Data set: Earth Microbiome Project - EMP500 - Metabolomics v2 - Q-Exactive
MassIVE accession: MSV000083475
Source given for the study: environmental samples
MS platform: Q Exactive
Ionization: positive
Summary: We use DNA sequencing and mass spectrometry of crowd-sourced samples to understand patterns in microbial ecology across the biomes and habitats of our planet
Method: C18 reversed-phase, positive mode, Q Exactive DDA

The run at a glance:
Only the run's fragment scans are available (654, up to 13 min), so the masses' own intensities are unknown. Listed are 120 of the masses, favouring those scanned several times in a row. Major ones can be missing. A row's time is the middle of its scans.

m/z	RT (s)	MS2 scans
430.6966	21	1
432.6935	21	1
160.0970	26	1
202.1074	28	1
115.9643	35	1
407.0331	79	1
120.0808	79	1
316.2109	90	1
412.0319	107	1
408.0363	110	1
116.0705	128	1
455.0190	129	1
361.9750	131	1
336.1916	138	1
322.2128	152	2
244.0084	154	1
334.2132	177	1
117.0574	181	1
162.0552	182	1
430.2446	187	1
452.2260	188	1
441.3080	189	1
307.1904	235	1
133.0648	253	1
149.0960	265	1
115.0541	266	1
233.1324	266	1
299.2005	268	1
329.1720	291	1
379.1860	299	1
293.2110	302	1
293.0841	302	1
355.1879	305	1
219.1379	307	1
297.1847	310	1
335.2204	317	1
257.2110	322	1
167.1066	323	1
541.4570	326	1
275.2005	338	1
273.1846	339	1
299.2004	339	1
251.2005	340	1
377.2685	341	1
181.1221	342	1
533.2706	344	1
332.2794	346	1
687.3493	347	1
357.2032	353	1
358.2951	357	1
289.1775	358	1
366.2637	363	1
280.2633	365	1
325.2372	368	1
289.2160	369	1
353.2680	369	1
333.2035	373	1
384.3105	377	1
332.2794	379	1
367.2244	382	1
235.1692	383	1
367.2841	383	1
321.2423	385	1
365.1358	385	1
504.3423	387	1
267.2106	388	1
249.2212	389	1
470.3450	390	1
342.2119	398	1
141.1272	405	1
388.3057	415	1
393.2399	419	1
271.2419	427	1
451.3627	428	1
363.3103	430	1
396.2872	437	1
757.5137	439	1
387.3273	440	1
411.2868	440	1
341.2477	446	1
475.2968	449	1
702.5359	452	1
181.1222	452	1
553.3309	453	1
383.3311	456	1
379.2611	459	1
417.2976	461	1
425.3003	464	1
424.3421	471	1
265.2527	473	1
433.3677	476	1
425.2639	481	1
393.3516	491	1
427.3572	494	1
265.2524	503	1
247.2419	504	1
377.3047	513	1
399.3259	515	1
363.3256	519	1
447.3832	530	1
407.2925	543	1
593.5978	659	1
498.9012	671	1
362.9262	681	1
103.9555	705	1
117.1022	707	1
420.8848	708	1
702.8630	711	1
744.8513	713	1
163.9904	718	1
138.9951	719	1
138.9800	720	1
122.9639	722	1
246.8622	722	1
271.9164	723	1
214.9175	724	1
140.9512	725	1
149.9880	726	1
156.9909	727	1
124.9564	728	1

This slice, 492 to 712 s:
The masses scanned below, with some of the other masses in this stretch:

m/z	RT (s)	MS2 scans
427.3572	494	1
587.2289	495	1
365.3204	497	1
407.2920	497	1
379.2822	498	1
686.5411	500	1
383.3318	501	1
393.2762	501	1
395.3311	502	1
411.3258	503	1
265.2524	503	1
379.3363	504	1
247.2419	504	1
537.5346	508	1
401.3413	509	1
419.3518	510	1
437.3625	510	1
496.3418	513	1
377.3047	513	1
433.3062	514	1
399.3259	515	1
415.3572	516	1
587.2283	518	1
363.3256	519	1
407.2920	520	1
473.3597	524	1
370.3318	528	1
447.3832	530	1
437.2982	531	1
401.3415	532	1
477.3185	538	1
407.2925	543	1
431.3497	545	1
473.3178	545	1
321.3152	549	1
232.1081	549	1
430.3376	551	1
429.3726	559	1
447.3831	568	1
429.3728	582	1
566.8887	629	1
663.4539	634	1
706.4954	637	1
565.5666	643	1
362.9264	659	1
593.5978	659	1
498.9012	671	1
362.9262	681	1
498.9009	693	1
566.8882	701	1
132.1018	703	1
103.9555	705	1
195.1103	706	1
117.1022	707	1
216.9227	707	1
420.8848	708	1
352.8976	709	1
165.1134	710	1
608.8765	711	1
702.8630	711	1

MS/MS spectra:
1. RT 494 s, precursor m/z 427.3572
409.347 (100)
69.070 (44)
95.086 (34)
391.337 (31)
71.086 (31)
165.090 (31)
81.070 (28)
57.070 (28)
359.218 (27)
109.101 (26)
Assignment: Composition C29H47O2+; not identified further.
Annotated peaks:
  57.070: C4H9+
  69.070: C5H9+
  71.086: C5H11+
  81.070: C6H9+
  95.086: C7H11+
  109.101: C8H13+
  165.090: C10H13O2+
  409.347: C29H45O+ loss of H2O

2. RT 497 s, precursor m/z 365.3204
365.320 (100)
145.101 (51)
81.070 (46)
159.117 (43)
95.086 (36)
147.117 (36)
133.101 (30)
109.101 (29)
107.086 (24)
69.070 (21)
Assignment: Composition C27H41+; not identified further.
Annotated peaks:
  69.070: C5H9+
  81.070: C6H9+
  95.086: C7H11+
  107.086: C8H11+
  109.101: C8H13+
  133.101: C10H13+
  145.101: C11H13+
  147.117: C11H15+
  159.117: C12H15+
  365.320: C27H41+ (precursor)

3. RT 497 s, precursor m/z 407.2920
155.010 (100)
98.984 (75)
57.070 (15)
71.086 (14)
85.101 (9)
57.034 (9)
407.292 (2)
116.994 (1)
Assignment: Likely formula C21H43O5P ([M+H]+, ion C21H44O5P+). Class: Organic phosphoric acids and derivatives.
Annotated peaks:
  57.034: C3H5O+
  57.070: C4H9+
  71.086: C5H11+
  85.101: C6H13+
  98.984: H4O4P+
  155.010: C3H8O5P+
  407.292: C21H44O5P+ (precursor)
Chance of each structure for C21H43O5P [M+H]+:
  CCCCCCCCCCCCCCCCCCOCC1COP(=O)(O)O1, p=25%
  CCCCCCCCCCCCCCCCCCOP1(=O)OCC(CO)O1 (in silico), p=5%
  none of these, p=70%

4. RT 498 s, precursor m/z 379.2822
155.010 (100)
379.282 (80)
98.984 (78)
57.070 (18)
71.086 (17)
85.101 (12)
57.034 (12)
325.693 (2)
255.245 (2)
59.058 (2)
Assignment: Small ions: 85.101 C6H13+, 71.086 C5H11+, 57.070 C4H9+, 57.034 C3H5O+. Ranked ion formulas (unconfirmed): C21H40NaO4+, score 0.14. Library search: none.

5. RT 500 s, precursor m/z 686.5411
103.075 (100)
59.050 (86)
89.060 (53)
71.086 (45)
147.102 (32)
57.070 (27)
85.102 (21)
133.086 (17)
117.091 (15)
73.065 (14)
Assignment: Likely formula C35H72O11 ([M+NH4]+, ion C35H76NO11+).
Annotated peaks:
  57.070: C4H9+
  59.050: C3H7O+
  71.086: C5H11+
  73.065: C4H9O+
  85.102: C6H13+
  89.060: C4H9O2+
  103.075: C5H11O2+
  117.091: C6H13O2+
  133.086: C6H13O3+
  147.102: C7H15O3+
Chance of each structure for C35H72O11 [M+NH4]+:
  CCCCCCCCCCCCCCOCCOCCOCCOCCOCCOCCOCCOCCOCCOCCOC (in silico), p=19%
  CCCCCCCCCCCCCCCOCCOCCOCCOCCOCCOCCOCCOCCOCCOCCO, p=5%
  none of these, p=76%

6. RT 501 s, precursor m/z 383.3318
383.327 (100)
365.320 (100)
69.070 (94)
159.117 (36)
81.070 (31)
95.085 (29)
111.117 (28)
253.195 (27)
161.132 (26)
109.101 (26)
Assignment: [M+H]+ of C27H42O. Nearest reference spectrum zymosterone, CC(C)=CCCC(C)C1CCC2C3=C(CCC21C)C1(C)CCC(=O)CC1CC3; the fit is partial, so an isomer is as likely.
Annotated peaks:
  69.070: C5H9+
  81.070: C6H9+
  95.085: C7H11+
  109.101: C8H13+
  159.117: C12H15+
  161.132: C12H17+
  253.195: C19H25+ loss of C8H18O
  365.320: C27H41+ loss of H2O
  383.327: C27H43O+ (precursor)

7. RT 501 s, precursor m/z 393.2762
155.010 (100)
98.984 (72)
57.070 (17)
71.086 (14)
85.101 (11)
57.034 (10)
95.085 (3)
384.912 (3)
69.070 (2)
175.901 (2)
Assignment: Composition C20H42O5P+; not identified further.
Annotated peaks:
  57.034: C3H5O+
  57.070: C4H9+
  71.086: C5H11+
  85.101: C6H13+
  98.984: H4O4P+
  155.010: C3H8O5P+
Chance of each structure for C20H41O5P [M+H]+:
  CCCCCCCCCCCCCCCCCOCC1COP(=O)(O)O1, p=14%
  CC(C)CCCCCCCCCCCCCCOCC1COP(=O)(O)O1 (in silico), p=4%
  none of these, p=82%

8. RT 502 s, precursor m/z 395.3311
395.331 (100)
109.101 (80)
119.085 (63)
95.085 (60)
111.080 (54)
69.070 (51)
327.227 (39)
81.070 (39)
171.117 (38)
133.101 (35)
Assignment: Composition C28H43O+; not identified further.
Annotated peaks:
  69.070: C5H9+
  81.070: C6H9+
  95.085: C7H11+
  109.101: C8H13+
  111.080: C7H11O+
  119.085: C9H11+
  133.101: C10H13+
  171.117: C13H15+
  395.331: C28H43O+ (precursor)
Chance of each structure:
  ergosta-5,7,22,24(28)-tetraen-3beta-ol, C=C(C=CC(C)C1CCC2C3=CC=C4CC(O)CCC4(C)C3CCC21C)C(C)C as [M+H]+, p=4%
  C=C(C)C(C)(O)C=CC(C)C1CCC2C(=CC=C3CC(O)CCC3C)CCCC21C as [M+H-H2O]+, p=4%
  C=C1CCC(O)CC1=CC=C1CCCC2(C)C1CCC2C(C)CC=C(C)C(C)(C)O as [M+H-H2O]+, p=4%
  none of these, p=88%

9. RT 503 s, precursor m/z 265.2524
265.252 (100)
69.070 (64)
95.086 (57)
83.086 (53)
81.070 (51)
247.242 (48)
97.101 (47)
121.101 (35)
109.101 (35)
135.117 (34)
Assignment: Composition C18H33O+; not identified further. Class: Fatty Acyls.
Annotated peaks:
  69.070: C5H9+ loss of C13H24O
  81.070: C6H9+ loss of C12H24O
  83.086: C6H11+ loss of C12H22O
  95.086: C7H11+ loss of C11H22O
  97.101: C7H13+ loss of C11H20O
  109.101: C8H13+ loss of C10H20O
  121.101: C9H13+ loss of C9H20O
  135.117: C10H15+ loss of C8H18O
  247.242: C18H31+ loss of H2O
  265.252: C18H33O+ (precursor)

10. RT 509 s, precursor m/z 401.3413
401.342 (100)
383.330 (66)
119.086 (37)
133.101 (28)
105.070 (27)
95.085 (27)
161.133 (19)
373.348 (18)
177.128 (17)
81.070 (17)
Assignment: Composition C27H45O2+; not identified further.
Annotated peaks:
  81.070: C6H9+
  95.085: C7H11+
  105.070: C8H9+
  119.086: C9H11+
  133.101: C10H13+
  161.133: C12H17+
  177.128: C12H17O+
  373.348: C26H45O+ loss of CO
  383.330: C27H43O+ loss of H2O
  401.342: C27H45O2+ (precursor)

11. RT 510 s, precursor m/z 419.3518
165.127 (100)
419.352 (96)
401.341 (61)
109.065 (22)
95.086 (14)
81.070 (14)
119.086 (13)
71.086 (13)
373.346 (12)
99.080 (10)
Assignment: Composition C27H47O3+; not identified further.
Annotated peaks:
  71.086: C5H11+
  81.070: C6H9+
  95.086: C7H11+
  99.080: C6H11O+
  109.065: C7H9O+
  119.086: C9H11+
  165.127: C11H17O+
  373.346: C26H45O+ loss of CH2O2
  401.341: C27H45O2+ loss of H2O
  419.352: C27H47O3+ (precursor)

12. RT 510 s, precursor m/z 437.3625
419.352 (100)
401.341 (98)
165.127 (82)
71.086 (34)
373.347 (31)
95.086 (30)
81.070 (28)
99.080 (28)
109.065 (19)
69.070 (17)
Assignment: Composition C27H49O4+; not identified further.
Annotated peaks:
  69.070: C5H9+
  71.086: C5H11+
  81.070: C6H9+
  95.086: C7H11+
  99.080: C6H11O+
  109.065: C7H9O+
  165.127: C11H17O+
  373.347: C26H45O+ loss of CH2O2 + H2O
  401.341: C27H45O2+ loss of 2 H2O
  419.352: C27H47O3+ loss of H2O

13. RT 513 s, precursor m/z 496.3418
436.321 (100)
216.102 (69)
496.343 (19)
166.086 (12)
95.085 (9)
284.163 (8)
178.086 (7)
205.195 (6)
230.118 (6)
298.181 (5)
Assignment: Composition C31H46NO4+; not identified further.
Annotated peaks:
  95.085: C7H11+
  166.086: C9H12NO2+
  178.086: C10H12NO2+
  205.195: C15H25+
  216.102: C13H14NO2+
  230.118: C14H16NO2+
  298.181: C19H24NO2+ loss of C12H22O2
  436.321: C29H42NO2+ loss of C2H4O2
  496.343: C31H46NO4+ (precursor)

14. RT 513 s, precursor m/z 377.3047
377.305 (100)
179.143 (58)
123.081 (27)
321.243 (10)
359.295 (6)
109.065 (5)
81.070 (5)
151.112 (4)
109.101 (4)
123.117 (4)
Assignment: Composition C24H41O3+; not identified further. Class: Fatty Acyls.
Annotated peaks:
  81.070: C6H9+
  109.065: C7H9O+
  109.101: C8H13+
  123.081: C8H11O+
  123.117: C9H15+
  151.112: C10H15O+
  179.143: C12H19O+ loss of C12H22O2
  321.243: C20H33O3+ loss of C4H8
  359.295: C24H39O2+ loss of H2O
  377.305: C24H41O3+ (precursor)

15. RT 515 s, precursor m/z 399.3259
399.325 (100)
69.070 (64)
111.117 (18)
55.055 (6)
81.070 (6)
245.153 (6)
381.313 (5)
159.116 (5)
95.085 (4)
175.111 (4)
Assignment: Composition C27H43O2+; not identified further. Class: Steroids and steroid derivatives.
Annotated peaks:
  55.055: C4H7+
  69.070: C5H9+
  81.070: C6H9+
  95.085: C7H11+
  111.117: C8H15+
  159.116: C12H15+
  175.111: C12H15O+
  245.153: C16H21O2+ loss of C11H22
  399.325: C27H43O2+ (precursor)

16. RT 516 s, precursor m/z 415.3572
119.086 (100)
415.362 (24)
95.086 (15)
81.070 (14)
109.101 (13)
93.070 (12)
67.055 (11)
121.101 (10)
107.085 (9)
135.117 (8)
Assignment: Likely formula C28H46O2 ([M+H]+, ion C28H47O2+). Class: Steroids and steroid derivatives.
Annotated peaks:
  67.055: C5H7+
  81.070: C6H9+
  93.070: C7H9+
  95.086: C7H11+
  107.085: C8H11+
  109.101: C8H13+
  119.086: C9H11+
  121.101: C9H13+
  135.117: C10H15+
  415.362: C28H47O2+ (precursor)
Chance of each structure for C28H46O2 [M+H]+:
  7-Ketocampesterol, CC(C)C(C)CCC(C)C1CCC2C3C(=O)C=C4CC(O)CCC4(C)C3CCC12C, p=13%
  CCC(CCCC1CCC2C3C(=O)C=C4CC(O)CCC4(C)C3CCC12C)C(C)C, p=9%
  CC(CCCC(C)(C)C)C1CCC2C3C(=O)C=C4CC(O)CCC4(C)C3CCC12C, p=5%
  CC(C)C(C)CCC(C)C1CCC2C3C(=O)C(=O)C4CCCCC4(C)C3CCC12C, p=3%
  none of these, p=70%

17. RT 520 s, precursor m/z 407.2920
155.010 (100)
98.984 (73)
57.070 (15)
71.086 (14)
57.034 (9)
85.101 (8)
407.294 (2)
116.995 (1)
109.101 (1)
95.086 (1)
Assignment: Likely formula C21H43O5P ([M+H]+, ion C21H44O5P+).
Annotated peaks:
  57.034: C3H5O+
  57.070: C4H9+
  71.086: C5H11+
  85.101: C6H13+
  98.984: H4O4P+
  155.010: C3H8O5P+
  407.294: C21H44O5P+ (precursor)
Chance of each structure for C21H43O5P [M+H]+:
  CCCCCCCCCCCCCCCCCCOCC1COP(=O)(O)O1, p=25%
  CCCCCCCCCCCCCCCCCCOP1(=O)OCC(CO)O1 (in silico), p=5%
  none of these, p=70%

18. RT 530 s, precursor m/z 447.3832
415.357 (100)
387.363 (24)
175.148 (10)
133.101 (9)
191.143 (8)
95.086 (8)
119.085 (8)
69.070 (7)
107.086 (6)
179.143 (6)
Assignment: Composition C29H51O3+; not identified further.
Annotated peaks:
  69.070: C5H9+
  95.086: C7H11+
  107.086: C8H11+
  119.085: C9H11+
  133.101: C10H13+
  175.148: C13H19+
  179.143: C12H19O+
  191.143: C13H19O+
  387.363: C27H47O+ loss of C2H4O2
  415.357: C28H47O2+ loss of CH4O

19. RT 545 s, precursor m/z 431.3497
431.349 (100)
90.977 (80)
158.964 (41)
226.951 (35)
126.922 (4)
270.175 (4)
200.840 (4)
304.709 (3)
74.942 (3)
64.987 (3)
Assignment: Composition C26H48NaO3+; not identified further. This ion alone may not settle the call. Much of the strong signal is not assigned to this ion.

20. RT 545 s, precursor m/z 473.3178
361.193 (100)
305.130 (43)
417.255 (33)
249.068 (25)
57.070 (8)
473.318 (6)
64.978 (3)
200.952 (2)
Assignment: Likely formula C29H45O3P ([M+H]+, ion C29H46O3P+). Class: Benzene and substituted derivatives.
Annotated peaks:
  57.070: C4H9+
  249.068: C13H14O3P+
  305.130: C17H22O3P+ loss of C12H24
  361.193: C21H30O3P+ loss of C8H16
  417.255: C25H38O3P+ loss of C4H8
  473.318: C29H46O3P+ (precursor)
Chance of each structure for C29H45O3P [M+H]+:
  CC(C)(C)c1ccc(OP(C)(=O)Oc2ccc(C(C)(C)C)cc2C(C)(C)C)c(C(C)(C)C)c1, p=25%
  bis(2,4-ditert-butylphenyl) methyl phosphite, COP(Oc1ccc(C(C)(C)C)cc1C(C)(C)C)Oc1ccc(C(C)(C)C)cc1C(C)(C)C, p=14%
  Cc1cc(C(C)(C)C)c(OP(O)Oc2ccc(C(C)(C)C)cc2C(C)(C)C)c(C(C)(C)C)c1, p=11%
  none of these, p=50%

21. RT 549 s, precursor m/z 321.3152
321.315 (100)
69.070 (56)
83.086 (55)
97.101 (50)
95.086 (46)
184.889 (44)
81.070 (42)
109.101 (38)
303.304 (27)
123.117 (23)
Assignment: Composition C22H41O+; not identified further.
Annotated peaks:
  69.070: C5H9+
  81.070: C6H9+
  83.086: C6H11+
  95.086: C7H11+
  97.101: C7H13+
  109.101: C8H13+
  123.117: C9H15+ loss of C13H26O
  303.304: C22H39+ loss of H2O
  321.315: C22H41O+ (precursor)

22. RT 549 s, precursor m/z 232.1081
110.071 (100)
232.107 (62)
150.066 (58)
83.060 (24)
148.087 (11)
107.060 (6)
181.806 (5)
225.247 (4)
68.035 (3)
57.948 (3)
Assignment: Composition C12H14N3O2+; not identified further.
Annotated peaks:
  83.060: C4H7N2+ loss of C8H7NO2
  107.060: C6H7N2+ loss of C6H7NO2
  110.071: C5H8N3+ loss of C7H6O2
  148.087: C8H10N3+ loss of C4H4O2
  150.066: C7H8N3O+ loss of C5H6O
  232.107: C12H14N3O2+ (precursor)

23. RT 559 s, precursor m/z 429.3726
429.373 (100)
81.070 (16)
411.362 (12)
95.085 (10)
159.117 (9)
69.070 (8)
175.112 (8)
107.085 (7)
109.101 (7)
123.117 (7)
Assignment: Composition C29H49O2+; not identified further. Class: Steroids and steroid derivatives.
Annotated peaks:
  69.070: C5H9+
  81.070: C6H9+
  95.085: C7H11+
  107.085: C8H11+
  109.101: C8H13+
  123.117: C9H15+
  159.117: C12H15+
  175.112: C12H15O+
  411.362: C29H47O+ loss of H2O
  429.373: C29H49O2+ (precursor)

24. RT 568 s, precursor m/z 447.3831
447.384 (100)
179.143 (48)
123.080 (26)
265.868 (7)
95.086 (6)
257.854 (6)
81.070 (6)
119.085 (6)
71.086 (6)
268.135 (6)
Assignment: Composition C29H51O3+; not identified further.
Annotated peaks:
  71.086: C5H11+
  81.070: C6H9+
  95.086: C7H11+
  119.085: C9H11+
  123.080: C8H11O+
  179.143: C12H19O+
  447.384: C29H51O3+ (precursor)

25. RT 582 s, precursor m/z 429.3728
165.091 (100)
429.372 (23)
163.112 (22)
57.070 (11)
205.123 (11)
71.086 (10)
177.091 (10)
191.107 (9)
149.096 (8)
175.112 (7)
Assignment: Composition C29H49O2+; not identified further. Class: Prenol lipids.
Annotated peaks:
  57.070: C4H9+
  71.086: C5H11+
  149.096: C10H13O+
  163.112: C11H15O+
  165.091: C10H13O2+
  175.112: C12H15O+
  177.091: C11H13O2+
  191.107: C12H15O2+
  205.123: C13H17O2+
  429.372: C29H49O2+ (precursor)
Chance of each structure:
  Cc1c(C)c2c(c(C)c1O)C=CC(C)(CCCC(C)CCCC(C)CCCC(C)C)O2 as [M+H]+, p=12%
  Tocopherylquinone, CC1=C(C)C(=O)C(CCC(C)(O)CCCC(C)CCCC(C)CCCC(C)C)=C(C)C1=O as [M+H-H2O]+, p=9%
  Cc1c(C)c2c(c(C)c1O)CCC(C)(CCCC(C)CCCC(C)CCCC(C)(C)O)O2 as [M+H-H2O]+, p=4%
  13-hydroxy-alpha-tocopherol, Cc1c(C)c2c(c(C)c1O)CCC(C)(CCCC(C)CCCC(C)CCCC(C)CO)O2 as [M+H-H2O]+, p=3%
  none of these, p=72%

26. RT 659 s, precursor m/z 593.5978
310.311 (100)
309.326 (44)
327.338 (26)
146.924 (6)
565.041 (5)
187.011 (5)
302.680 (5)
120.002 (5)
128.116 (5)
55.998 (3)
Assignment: [M+H]+ of C38H76N2O2; probably CCCCCCCCCCCCCCCCCC(=O)NCCNC(=O)CCCCCCCCCCCCCCCCC or a near isomer.
Annotated peaks:
  309.326: C20H41N2+
  310.311: C20H40NO+
  327.338: C20H43N2O+

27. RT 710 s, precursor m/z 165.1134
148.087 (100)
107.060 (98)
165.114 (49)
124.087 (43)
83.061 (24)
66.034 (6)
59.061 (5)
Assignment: Composition C8H13N4+; not identified further.
Annotated peaks:
  59.061: C2H7N2+ loss of C6H6N2
  66.034: C4H4N+ loss of C4H9N3
  83.061: C4H7N2+ loss of C4H6N2
  107.060: C6H7N2+ loss of C2H6N2
  124.087: C6H10N3+ loss of C2H3N
  148.087: C8H10N3+ loss of NH3
  165.114: C8H13N4+ (precursor)

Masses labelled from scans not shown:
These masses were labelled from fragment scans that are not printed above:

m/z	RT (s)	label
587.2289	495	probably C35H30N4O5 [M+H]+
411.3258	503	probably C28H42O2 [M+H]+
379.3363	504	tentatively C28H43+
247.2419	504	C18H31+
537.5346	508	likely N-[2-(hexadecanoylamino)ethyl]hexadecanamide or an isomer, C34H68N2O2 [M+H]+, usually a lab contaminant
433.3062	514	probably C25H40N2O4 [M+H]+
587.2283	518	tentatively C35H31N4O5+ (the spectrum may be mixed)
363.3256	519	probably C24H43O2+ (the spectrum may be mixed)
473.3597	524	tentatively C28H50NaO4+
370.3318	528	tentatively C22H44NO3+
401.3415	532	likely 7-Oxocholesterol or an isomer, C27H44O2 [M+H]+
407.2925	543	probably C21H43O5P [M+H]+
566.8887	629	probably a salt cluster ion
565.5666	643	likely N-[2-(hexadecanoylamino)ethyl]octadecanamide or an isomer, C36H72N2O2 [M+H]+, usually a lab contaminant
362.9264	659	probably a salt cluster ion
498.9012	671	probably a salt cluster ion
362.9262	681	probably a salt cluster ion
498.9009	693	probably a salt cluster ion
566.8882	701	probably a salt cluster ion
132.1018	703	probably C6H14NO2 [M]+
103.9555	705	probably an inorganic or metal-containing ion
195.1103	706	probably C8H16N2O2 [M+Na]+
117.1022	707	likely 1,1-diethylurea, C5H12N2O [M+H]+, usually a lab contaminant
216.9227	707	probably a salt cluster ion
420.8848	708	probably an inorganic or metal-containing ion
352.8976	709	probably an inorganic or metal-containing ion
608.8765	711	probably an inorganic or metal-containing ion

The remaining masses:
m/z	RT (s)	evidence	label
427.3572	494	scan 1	C29H47O2+
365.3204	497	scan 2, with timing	probably [M+H-H2O]+ of the molecule that gives 383.3318 (tentatively zymosterone or an isomer)
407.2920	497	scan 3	probably C21H43O5P [M+H]+
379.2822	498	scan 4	unlabelled
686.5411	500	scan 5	probably C35H72O11 [M+NH4]+
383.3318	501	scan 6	tentatively zymosterone or an isomer, C27H42O [M+H]+
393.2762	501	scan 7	C20H42O5P+
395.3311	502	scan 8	C28H43O+
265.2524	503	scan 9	C18H33O+
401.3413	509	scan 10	C27H45O2+
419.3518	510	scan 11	C27H47O3+
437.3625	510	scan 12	C27H49O4+
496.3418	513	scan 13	C31H46NO4+
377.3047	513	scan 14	C24H41O3+
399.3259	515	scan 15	C27H43O2+
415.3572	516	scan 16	probably C28H46O2 [M+H]+
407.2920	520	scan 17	probably C21H43O5P [M+H]+
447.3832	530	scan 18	C29H51O3+
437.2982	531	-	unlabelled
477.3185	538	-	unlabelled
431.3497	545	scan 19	probably C26H48NaO3+ (the spectrum may be mixed)
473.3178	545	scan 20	probably C29H45O3P [M+H]+
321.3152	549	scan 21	C22H41O+
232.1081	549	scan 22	C12H14N3O2+
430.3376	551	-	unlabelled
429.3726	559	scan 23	C29H49O2+
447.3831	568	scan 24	C29H51O3+
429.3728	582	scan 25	C29H49O2+
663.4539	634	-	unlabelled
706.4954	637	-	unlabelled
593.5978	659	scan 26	likely CCCCCCCCCCCCCCCCCC(=O)NCCNC(=O)CCCCCCCCCCCCCCCCC or an isomer, C38H76N2O2 [M+H]+, usually a lab contaminant
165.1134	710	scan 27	C8H13N4+
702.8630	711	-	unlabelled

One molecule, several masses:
- At 501 s, 2 masses probably come from one molecule, tentatively zymosterone or an isomer (C27H42O): 383.3318 [M+H]+ and 365.3204 [M+H-H2O]+.